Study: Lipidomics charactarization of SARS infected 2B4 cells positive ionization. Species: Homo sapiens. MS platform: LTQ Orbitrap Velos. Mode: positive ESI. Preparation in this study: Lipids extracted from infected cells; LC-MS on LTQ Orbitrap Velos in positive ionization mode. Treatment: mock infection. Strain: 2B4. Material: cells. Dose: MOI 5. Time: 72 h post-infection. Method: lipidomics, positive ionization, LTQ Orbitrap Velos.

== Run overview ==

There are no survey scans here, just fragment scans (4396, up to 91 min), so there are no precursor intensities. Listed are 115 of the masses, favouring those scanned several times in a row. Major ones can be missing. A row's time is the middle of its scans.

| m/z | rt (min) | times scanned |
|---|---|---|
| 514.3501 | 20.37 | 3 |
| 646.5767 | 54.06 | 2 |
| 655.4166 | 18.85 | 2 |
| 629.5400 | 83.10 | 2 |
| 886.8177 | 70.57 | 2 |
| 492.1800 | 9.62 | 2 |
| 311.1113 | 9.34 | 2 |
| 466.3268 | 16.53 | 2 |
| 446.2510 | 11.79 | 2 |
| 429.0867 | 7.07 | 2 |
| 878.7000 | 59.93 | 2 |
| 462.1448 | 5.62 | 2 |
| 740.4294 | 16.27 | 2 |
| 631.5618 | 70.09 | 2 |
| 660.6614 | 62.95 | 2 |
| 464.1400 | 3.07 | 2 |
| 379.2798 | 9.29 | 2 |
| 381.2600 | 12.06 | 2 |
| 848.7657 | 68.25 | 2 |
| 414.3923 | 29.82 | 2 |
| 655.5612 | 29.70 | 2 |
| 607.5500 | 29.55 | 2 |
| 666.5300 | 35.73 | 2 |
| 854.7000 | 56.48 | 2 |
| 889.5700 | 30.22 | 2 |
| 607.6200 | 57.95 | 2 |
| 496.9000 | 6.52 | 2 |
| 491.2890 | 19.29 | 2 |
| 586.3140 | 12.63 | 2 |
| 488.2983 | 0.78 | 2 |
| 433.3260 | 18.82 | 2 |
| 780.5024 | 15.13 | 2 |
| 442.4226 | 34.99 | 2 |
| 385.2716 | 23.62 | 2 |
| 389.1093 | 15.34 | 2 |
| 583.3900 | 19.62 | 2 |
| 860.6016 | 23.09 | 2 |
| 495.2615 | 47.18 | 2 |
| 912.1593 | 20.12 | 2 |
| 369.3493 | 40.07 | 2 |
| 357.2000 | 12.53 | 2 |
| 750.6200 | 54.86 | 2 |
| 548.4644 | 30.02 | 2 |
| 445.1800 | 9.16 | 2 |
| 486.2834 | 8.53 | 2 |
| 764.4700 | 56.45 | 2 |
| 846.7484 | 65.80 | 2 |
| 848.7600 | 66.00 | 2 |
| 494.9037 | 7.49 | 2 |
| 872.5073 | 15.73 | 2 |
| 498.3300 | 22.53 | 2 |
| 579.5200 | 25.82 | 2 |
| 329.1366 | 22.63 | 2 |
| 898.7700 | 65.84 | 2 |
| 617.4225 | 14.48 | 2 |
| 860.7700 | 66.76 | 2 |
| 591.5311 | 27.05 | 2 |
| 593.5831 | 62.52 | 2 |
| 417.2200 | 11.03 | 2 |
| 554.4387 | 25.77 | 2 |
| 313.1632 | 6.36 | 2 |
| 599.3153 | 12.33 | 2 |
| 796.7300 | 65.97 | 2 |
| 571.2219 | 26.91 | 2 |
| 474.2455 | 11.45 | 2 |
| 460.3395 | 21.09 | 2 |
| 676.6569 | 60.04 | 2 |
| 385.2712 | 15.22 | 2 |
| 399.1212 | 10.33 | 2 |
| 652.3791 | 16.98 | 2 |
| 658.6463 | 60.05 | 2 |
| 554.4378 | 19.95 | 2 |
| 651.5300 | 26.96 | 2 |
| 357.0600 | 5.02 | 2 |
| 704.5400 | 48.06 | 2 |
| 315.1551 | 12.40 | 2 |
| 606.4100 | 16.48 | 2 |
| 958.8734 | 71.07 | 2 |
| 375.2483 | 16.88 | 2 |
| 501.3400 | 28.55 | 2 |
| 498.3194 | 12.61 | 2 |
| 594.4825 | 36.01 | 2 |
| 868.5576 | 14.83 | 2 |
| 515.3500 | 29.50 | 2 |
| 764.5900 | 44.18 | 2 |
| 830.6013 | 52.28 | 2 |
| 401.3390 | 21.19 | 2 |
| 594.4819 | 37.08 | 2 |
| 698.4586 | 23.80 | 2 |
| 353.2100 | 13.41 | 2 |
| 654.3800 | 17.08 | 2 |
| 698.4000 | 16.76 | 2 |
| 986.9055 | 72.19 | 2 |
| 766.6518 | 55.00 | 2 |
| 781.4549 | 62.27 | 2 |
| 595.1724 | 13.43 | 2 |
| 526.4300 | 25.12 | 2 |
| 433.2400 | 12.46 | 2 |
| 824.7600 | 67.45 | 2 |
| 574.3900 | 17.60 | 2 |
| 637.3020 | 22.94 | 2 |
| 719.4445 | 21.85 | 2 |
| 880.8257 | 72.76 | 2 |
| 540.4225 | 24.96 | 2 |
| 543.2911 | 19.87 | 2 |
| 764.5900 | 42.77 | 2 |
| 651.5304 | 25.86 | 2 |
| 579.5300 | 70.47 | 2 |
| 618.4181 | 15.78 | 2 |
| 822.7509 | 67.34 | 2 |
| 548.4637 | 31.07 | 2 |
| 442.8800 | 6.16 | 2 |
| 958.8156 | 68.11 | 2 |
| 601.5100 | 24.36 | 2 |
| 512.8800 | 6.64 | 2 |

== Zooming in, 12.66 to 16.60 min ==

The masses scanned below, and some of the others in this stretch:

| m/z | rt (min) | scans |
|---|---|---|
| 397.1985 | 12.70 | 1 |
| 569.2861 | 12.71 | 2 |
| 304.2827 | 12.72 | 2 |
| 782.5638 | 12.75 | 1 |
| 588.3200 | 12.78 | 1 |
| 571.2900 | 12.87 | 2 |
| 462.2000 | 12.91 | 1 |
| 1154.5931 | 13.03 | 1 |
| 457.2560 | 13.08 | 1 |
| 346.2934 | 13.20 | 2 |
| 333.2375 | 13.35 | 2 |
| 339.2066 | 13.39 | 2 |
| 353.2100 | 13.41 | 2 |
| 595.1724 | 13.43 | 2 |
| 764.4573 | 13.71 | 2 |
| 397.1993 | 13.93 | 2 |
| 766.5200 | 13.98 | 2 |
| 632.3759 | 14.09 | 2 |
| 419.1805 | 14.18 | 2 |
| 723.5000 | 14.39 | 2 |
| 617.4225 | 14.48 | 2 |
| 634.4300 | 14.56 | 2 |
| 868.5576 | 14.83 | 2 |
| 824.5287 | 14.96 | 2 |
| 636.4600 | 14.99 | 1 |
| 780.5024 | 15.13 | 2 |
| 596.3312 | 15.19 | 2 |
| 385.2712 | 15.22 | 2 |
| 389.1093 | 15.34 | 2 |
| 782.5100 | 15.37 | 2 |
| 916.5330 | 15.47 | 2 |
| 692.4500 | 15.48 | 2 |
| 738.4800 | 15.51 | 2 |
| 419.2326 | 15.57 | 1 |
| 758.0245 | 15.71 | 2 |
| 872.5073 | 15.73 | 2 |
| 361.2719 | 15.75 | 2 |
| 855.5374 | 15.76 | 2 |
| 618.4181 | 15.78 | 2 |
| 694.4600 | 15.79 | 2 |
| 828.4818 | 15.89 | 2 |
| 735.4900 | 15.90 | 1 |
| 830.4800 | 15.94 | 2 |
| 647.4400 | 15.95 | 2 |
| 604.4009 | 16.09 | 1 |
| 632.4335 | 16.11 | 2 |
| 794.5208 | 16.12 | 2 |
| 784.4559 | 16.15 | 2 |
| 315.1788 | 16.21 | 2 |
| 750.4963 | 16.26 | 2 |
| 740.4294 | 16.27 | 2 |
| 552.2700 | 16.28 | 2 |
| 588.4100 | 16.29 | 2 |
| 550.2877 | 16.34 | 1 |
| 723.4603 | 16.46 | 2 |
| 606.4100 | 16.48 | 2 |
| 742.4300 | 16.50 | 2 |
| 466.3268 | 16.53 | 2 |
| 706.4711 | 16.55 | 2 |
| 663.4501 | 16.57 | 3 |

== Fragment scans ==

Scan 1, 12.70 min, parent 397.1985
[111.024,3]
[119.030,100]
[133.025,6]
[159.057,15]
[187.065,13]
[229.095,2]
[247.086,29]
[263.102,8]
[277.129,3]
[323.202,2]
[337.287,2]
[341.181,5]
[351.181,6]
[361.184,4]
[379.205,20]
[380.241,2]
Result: Tentative composition C24H29O5+. A better scan would help confirm this. Much of the strong signal is not assigned to this ion.

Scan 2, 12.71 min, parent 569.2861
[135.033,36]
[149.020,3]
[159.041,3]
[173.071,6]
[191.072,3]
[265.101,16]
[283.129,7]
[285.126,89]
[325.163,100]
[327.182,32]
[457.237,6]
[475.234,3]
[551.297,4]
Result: Ion C36H41O6+, likely [M+H]+ of C36H40O6; structure open. A better scan would help confirm this.
Chance of each structure for C36H40O6 [M+H]+: 22% CC1(C)c2ccc(cc2)OCC(O)COc2ccc(cc2)C(C)(C)c2ccc(cc2)OCC(O)COc2ccc1cc2; 18% CC(C)(c1ccc(O)cc1)c1ccc(OCC(O)COc2ccc(C(C)(C)c3ccc(OCC4CO4)cc3)cc2)cc1; 60% other

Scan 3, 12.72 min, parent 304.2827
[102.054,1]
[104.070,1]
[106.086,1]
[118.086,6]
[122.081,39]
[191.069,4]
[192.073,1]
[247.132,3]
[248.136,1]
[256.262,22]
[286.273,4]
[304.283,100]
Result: Neutral losses: H2O to 286.273. Assigned product ions: 286.273 C17H36NO2+, 256.262 C16H34NO+, 122.081 C4H12NO3+, 118.086 C5H12NO2+. [M+H]+ of C17H37NO3; a weak lead is N,N-bis(2-hydroxyethyl)tridecan-1-amine oxide, CCCCCCCCCCCCC[N+]([O-])(CCO)CCO or something close to it. Likely class: Organonitrogen compounds.
Chance of each structure for C17H37NO3 [M+H]+: 38% N,N-bis(2-hydroxyethyl)tridecan-1-amine oxide, CCCCCCCCCCCCC[N+]([O-])(CCO)CCO; 62% other

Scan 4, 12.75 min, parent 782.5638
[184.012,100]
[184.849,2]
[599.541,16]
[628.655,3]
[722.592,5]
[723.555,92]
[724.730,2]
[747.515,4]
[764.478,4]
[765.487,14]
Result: Probably PC 36:4, C44H80NO8P, as [M+H]+. A better scan would help confirm this.

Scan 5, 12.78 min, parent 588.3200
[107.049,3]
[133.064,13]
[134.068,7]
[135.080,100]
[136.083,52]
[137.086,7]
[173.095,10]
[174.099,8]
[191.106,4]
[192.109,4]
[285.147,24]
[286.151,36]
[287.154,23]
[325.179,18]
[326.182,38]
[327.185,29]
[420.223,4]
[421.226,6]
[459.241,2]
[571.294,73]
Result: Neutral losses: NH3 to 571.294. By mass alone: 135.080 C9H11O+.

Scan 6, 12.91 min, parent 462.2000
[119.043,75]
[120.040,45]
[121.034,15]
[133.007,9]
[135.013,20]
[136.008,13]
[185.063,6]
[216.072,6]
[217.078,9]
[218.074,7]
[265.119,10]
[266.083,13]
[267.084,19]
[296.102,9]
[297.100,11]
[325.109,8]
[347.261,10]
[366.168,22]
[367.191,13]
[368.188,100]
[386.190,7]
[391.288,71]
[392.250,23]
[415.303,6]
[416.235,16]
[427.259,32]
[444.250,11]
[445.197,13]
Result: Fragments: 366.168 C22H24NO4+, 297.100 C20H13N2O+, 296.102 C16H14N3O3+. Tentative composition C26H28N3O5+. Much of the strong signal is not assigned to this ion.

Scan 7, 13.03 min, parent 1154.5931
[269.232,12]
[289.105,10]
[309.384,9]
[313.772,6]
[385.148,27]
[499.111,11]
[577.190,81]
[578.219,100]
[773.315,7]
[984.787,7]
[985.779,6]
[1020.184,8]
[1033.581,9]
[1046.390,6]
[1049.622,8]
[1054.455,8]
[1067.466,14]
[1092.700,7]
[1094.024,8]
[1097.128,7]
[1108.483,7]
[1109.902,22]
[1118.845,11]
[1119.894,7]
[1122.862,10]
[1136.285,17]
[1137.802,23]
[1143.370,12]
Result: Tentative composition C72H84NO12+. Another ion of the same compound would help confirm this. Much of the strong signal is not assigned to this ion.

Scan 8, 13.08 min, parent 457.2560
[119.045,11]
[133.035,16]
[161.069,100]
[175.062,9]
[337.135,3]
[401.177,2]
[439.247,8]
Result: Tentative composition C27H37O6+. A better scan would help confirm this. Much of the strong signal is not assigned to this ion.

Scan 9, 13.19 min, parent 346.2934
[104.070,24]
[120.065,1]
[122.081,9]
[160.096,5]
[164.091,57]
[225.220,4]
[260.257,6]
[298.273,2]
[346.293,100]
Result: Assigned product ions: 164.091 C6H14NO4+, 104.070 C4H10NO2+. Composition C19H40NO4+; not identified further.

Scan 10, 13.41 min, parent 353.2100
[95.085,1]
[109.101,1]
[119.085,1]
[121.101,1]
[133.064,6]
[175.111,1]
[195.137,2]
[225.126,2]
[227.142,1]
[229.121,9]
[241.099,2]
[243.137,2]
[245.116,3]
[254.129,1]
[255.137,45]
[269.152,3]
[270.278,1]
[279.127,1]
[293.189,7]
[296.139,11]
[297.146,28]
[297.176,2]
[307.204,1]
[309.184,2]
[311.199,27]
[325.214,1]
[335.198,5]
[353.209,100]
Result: Fragment formulas: 335.198 C23H27O2+, 311.199 C21H27O2+, 293.189 C21H25O+, 255.137 C17H19O2+, 229.121 C15H17O2+, 133.064 C9H9O+. Composition C23H29O3+; not identified further.

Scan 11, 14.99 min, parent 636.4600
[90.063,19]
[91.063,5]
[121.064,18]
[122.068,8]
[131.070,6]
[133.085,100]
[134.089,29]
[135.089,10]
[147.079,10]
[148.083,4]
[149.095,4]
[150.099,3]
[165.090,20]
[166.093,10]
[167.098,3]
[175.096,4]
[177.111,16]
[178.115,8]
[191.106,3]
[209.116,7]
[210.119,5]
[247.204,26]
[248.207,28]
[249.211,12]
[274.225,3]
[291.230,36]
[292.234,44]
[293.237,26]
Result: By mass alone: 133.085 C6H13O3+, 131.070 C6H11O3+, 121.064 C8H9O+.

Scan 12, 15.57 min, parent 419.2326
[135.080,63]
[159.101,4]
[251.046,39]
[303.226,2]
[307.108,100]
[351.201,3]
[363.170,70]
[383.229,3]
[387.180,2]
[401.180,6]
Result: Assigned product ions: 363.170 C20H28O4P+, 307.108 C16H20O4P+, 251.046 C12H12O4P+, 135.080 C9H11O+. Ion C24H36O4P+, likely [M+H]+ of C24H35O4P; structure open. Likely class: Organic phosphoric acids and derivatives.

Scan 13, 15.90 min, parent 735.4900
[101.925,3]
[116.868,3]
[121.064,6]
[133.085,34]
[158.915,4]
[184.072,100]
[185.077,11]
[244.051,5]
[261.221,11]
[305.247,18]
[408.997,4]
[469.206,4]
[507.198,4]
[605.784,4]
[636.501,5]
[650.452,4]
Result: By mass alone: 133.085 C6H13O3+, 121.064 C8H9O+.

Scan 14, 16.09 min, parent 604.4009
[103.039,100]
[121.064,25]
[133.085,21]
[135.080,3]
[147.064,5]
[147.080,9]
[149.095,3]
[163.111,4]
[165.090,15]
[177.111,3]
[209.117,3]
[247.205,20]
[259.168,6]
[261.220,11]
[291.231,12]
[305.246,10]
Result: Ion C31H58NO10+, likely [M+NH4]+ of C31H54O10; structure open.
Chance of each structure for C31H54O10 [M+NH4]+: 52% CCCCCCCCCc1ccc(OCCOCCOCCOCCOCCOCCOCCOCC(=O)O)cc1; 6% CCC(C)CCC(CC)c1ccc(OCCOCCOCCOCCOCCOCCOCCOCC(=O)O)cc1; 42% other

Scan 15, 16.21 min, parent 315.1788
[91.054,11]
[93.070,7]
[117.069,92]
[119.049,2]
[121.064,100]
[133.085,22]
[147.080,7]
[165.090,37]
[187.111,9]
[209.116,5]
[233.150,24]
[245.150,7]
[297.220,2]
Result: Assigned ions: 121.064 C8H9O+, 117.069 C9H9+. [M+H]+ of C16H26O6; best candidate, uncertain: 2-[2-[2-[2-(2-phenoxyethoxy)ethoxy]ethoxy]ethoxy]ethanol, OCCOCCOCCOCCOCCOc1ccccc1.
Chance of each structure for C16H26O6 [M+H]+: 62% 2-[2-[2-[2-(2-phenoxyethoxy)ethoxy]ethoxy]ethoxy]ethanol, OCCOCCOCCOCCOCCOc1ccccc1; 38% other

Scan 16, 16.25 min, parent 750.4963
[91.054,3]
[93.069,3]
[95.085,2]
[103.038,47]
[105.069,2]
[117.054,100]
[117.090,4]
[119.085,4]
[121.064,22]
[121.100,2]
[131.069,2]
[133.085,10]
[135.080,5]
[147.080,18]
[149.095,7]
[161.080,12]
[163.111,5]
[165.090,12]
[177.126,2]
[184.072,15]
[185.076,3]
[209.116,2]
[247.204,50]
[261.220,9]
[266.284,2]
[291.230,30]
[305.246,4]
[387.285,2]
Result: Peaks explained: 291.230 C19H31O2+, 247.204 C17H27O+, 147.080 C10H11O+, 121.064 C8H9O+, 117.054 C5H9O3+, 103.038 C4H7O3+. [M+NH4]+ of C38H68O13, probably CCCCCCCCCc1ccc(OCCOCCOCCOCCOCCOCCOCCOCCOCCOCCOCC(=O)OC)cc1. Likely class: Phenol ethers.
Chance of each structure for C38H68O13 [M+NH4]+: 72% CCCCCCCCCc1ccc(OCCOCCOCCOCCOCCOCCOCCOCCOCCOCCOCC(=O)OC)cc1; 5% CCCCCCCCCc1ccc(OCCOCCOCCOCCOCCOCCOCCOCCOCCOCCOCCC(=O)O)cc1; 23% other

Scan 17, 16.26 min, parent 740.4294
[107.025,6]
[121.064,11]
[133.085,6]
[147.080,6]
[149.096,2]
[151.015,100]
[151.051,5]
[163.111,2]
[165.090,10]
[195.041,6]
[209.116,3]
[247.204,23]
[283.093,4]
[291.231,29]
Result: By mass alone: 133.085 C6H13O3+, 121.064 C8H9O+. Formula candidates: C35H67NO13P+, score 0.22; C40H63NNaO10+, score 0.08.

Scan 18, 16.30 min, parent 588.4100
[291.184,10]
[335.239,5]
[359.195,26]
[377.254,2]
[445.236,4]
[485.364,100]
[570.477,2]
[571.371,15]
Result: Tentative composition C31H58NO9+. A better scan would help confirm this.

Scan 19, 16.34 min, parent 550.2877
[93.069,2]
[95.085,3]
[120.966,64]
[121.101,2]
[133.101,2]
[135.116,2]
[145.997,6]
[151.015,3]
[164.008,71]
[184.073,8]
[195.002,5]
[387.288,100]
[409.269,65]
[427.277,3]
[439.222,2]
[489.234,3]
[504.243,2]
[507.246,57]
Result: Peaks explained: 507.246 C25H41NaO7P+, 387.288 C25H39O3+, 164.008 C2H8NNaO4P+. Composition C27H46NNaO7P+; not identified further. Likely class: Glycerophospholipids.

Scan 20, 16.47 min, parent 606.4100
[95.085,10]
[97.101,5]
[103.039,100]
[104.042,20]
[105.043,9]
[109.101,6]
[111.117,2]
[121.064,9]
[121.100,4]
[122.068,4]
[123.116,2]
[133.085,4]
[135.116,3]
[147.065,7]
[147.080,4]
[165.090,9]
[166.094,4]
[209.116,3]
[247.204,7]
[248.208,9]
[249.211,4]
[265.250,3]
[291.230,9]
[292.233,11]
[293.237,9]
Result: By mass alone: 147.065 C6H11O4+, 121.064 C8H9O+, 109.101 C8H13+, 103.039 C4H7O3+, 95.085 C7H11+.

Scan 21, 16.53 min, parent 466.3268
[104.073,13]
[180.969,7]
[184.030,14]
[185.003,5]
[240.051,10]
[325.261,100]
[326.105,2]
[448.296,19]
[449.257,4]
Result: Composition C23H49NO6P+; not identified further. A better scan would help confirm this.

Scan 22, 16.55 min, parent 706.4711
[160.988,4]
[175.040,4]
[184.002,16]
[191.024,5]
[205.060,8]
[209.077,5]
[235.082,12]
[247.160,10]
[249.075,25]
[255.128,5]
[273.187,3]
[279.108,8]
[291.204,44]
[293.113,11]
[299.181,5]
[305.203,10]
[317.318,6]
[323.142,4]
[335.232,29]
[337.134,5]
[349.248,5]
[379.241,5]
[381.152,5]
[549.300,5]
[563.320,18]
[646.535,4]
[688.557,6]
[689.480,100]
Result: Tentative composition C36H68NO12+. A better scan would help confirm this.

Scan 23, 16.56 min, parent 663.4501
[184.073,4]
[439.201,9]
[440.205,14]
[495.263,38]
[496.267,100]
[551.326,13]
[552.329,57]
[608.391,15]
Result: Assigned product ions: 551.326 C34H48O4P+, 495.263 C30H40O4P+. [M+H]+ of C42H63O4P, probably Tris(2,4-di-tert-butylphenyl)phosphate, CC(C)(C)c1ccc(OP(=O)(Oc2ccc(C(C)(C)C)cc2C(C)(C)C)Oc2ccc(C(C)(C)C)cc2C(C)(C)C)c(C(C)(C)C)c1. Much of the strong signal is not assigned to this ion.

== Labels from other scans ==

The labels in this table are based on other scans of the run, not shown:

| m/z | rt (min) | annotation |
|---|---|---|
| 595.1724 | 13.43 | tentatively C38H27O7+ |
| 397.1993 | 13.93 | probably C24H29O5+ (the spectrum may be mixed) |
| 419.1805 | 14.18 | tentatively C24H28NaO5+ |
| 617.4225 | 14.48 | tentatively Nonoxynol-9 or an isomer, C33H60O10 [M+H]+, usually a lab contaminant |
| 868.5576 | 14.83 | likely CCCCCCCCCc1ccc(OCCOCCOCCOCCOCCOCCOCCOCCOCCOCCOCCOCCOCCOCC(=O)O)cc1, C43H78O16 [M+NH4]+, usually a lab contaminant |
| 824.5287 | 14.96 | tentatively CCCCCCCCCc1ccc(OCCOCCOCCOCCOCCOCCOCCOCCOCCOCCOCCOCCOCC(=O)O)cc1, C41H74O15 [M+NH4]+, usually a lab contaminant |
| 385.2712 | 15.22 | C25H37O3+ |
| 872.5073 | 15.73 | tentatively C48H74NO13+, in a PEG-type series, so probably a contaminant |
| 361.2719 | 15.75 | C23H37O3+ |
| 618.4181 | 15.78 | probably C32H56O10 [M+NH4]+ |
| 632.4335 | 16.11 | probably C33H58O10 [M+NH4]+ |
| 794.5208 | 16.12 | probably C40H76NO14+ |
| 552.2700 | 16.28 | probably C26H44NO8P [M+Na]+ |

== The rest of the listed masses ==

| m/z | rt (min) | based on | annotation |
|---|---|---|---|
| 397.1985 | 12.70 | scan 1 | tentatively C24H29O5+ (the spectrum may be mixed) |
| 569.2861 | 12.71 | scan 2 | probably C36H40O6 [M+H]+ |
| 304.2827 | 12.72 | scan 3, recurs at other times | tentatively N,N-bis(2-hydroxyethyl)tridecan-1-amine oxide or an isomer, C17H37NO3 [M+H]+, usually a lab contaminant (perhaps background, or a peak's tail) |
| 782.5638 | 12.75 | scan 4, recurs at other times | likely PC 36:4, C44H80NO8P [M+H]+ (perhaps background, or a peak's tail) |
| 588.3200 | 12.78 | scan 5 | no label |
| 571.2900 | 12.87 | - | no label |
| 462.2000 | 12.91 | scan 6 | tentatively C26H28N3O5+ (the spectrum may be mixed) |
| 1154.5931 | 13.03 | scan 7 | tentatively C72H84NO12+ (the spectrum may be mixed) |
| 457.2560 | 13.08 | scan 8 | tentatively C27H37O6+ (the spectrum may be mixed) |
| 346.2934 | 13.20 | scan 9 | C19H40NO4+ |
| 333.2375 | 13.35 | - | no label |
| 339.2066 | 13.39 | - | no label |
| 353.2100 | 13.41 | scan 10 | C23H29O3+ |
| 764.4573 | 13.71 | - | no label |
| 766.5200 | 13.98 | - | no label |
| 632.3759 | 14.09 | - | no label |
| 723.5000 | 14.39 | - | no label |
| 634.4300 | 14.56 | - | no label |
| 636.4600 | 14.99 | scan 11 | no label |
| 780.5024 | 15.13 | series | likely a PEG-type polymer or detergent, in a series 44.026 Da apart in neutral mass |
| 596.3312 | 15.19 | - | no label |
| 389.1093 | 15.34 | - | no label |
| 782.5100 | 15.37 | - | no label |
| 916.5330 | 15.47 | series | likely a PEG-type polymer or detergent, in a series 44.026 Da apart in neutral mass |
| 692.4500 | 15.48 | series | likely a PEG-type polymer or detergent, in a series 44.026 Da apart in neutral mass |
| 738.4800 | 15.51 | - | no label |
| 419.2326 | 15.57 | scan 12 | probably C24H35O4P [M+H]+ |
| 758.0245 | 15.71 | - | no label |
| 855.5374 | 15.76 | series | likely a PEG-type polymer or detergent, in a series 44.026 Da apart in neutral mass |
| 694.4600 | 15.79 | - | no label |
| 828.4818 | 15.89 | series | likely a PEG-type polymer or detergent, in a series 44.026 Da apart in neutral mass |
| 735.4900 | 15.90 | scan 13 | no label |
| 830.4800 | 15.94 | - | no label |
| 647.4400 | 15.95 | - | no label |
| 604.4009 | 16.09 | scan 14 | probably C31H54O10 [M+NH4]+ |
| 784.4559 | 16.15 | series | likely a PEG-type polymer or detergent, in a series 44.026 Da apart in neutral mass |
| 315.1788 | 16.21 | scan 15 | tentatively 2-[2-[2-[2-(2-phenoxyethoxy)ethoxy]ethoxy]ethoxy]ethanol, C16H26O6 [M+H]+, usually a lab contaminant |
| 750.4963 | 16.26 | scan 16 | likely CCCCCCCCCc1ccc(OCCOCCOCCOCCOCCOCCOCCOCCOCCOCCOCC(=O)OC)cc1, C38H68O13 [M+NH4]+, usually a lab contaminant |
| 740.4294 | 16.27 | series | likely a PEG-type polymer or detergent, in a series 44.026 Da apart in neutral mass |
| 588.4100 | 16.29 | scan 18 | tentatively C31H58NO9+ |
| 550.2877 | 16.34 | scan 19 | C27H46NNaO7P+ |
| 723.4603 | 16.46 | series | likely a PEG-type polymer or detergent, in a series 44.026 Da apart in neutral mass |
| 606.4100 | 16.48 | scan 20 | no label |
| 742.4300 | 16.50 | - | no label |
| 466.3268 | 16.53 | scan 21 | probably C23H49NO6P+ |
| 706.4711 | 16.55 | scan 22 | tentatively C36H68NO12+ |
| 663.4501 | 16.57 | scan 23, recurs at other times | likely Tris(2,4-di-tert-butylphenyl)phosphate, C42H63O4P [M+H]+ (the spectrum may be mixed), usually a lab contaminant (perhaps background, or a peak's tail) |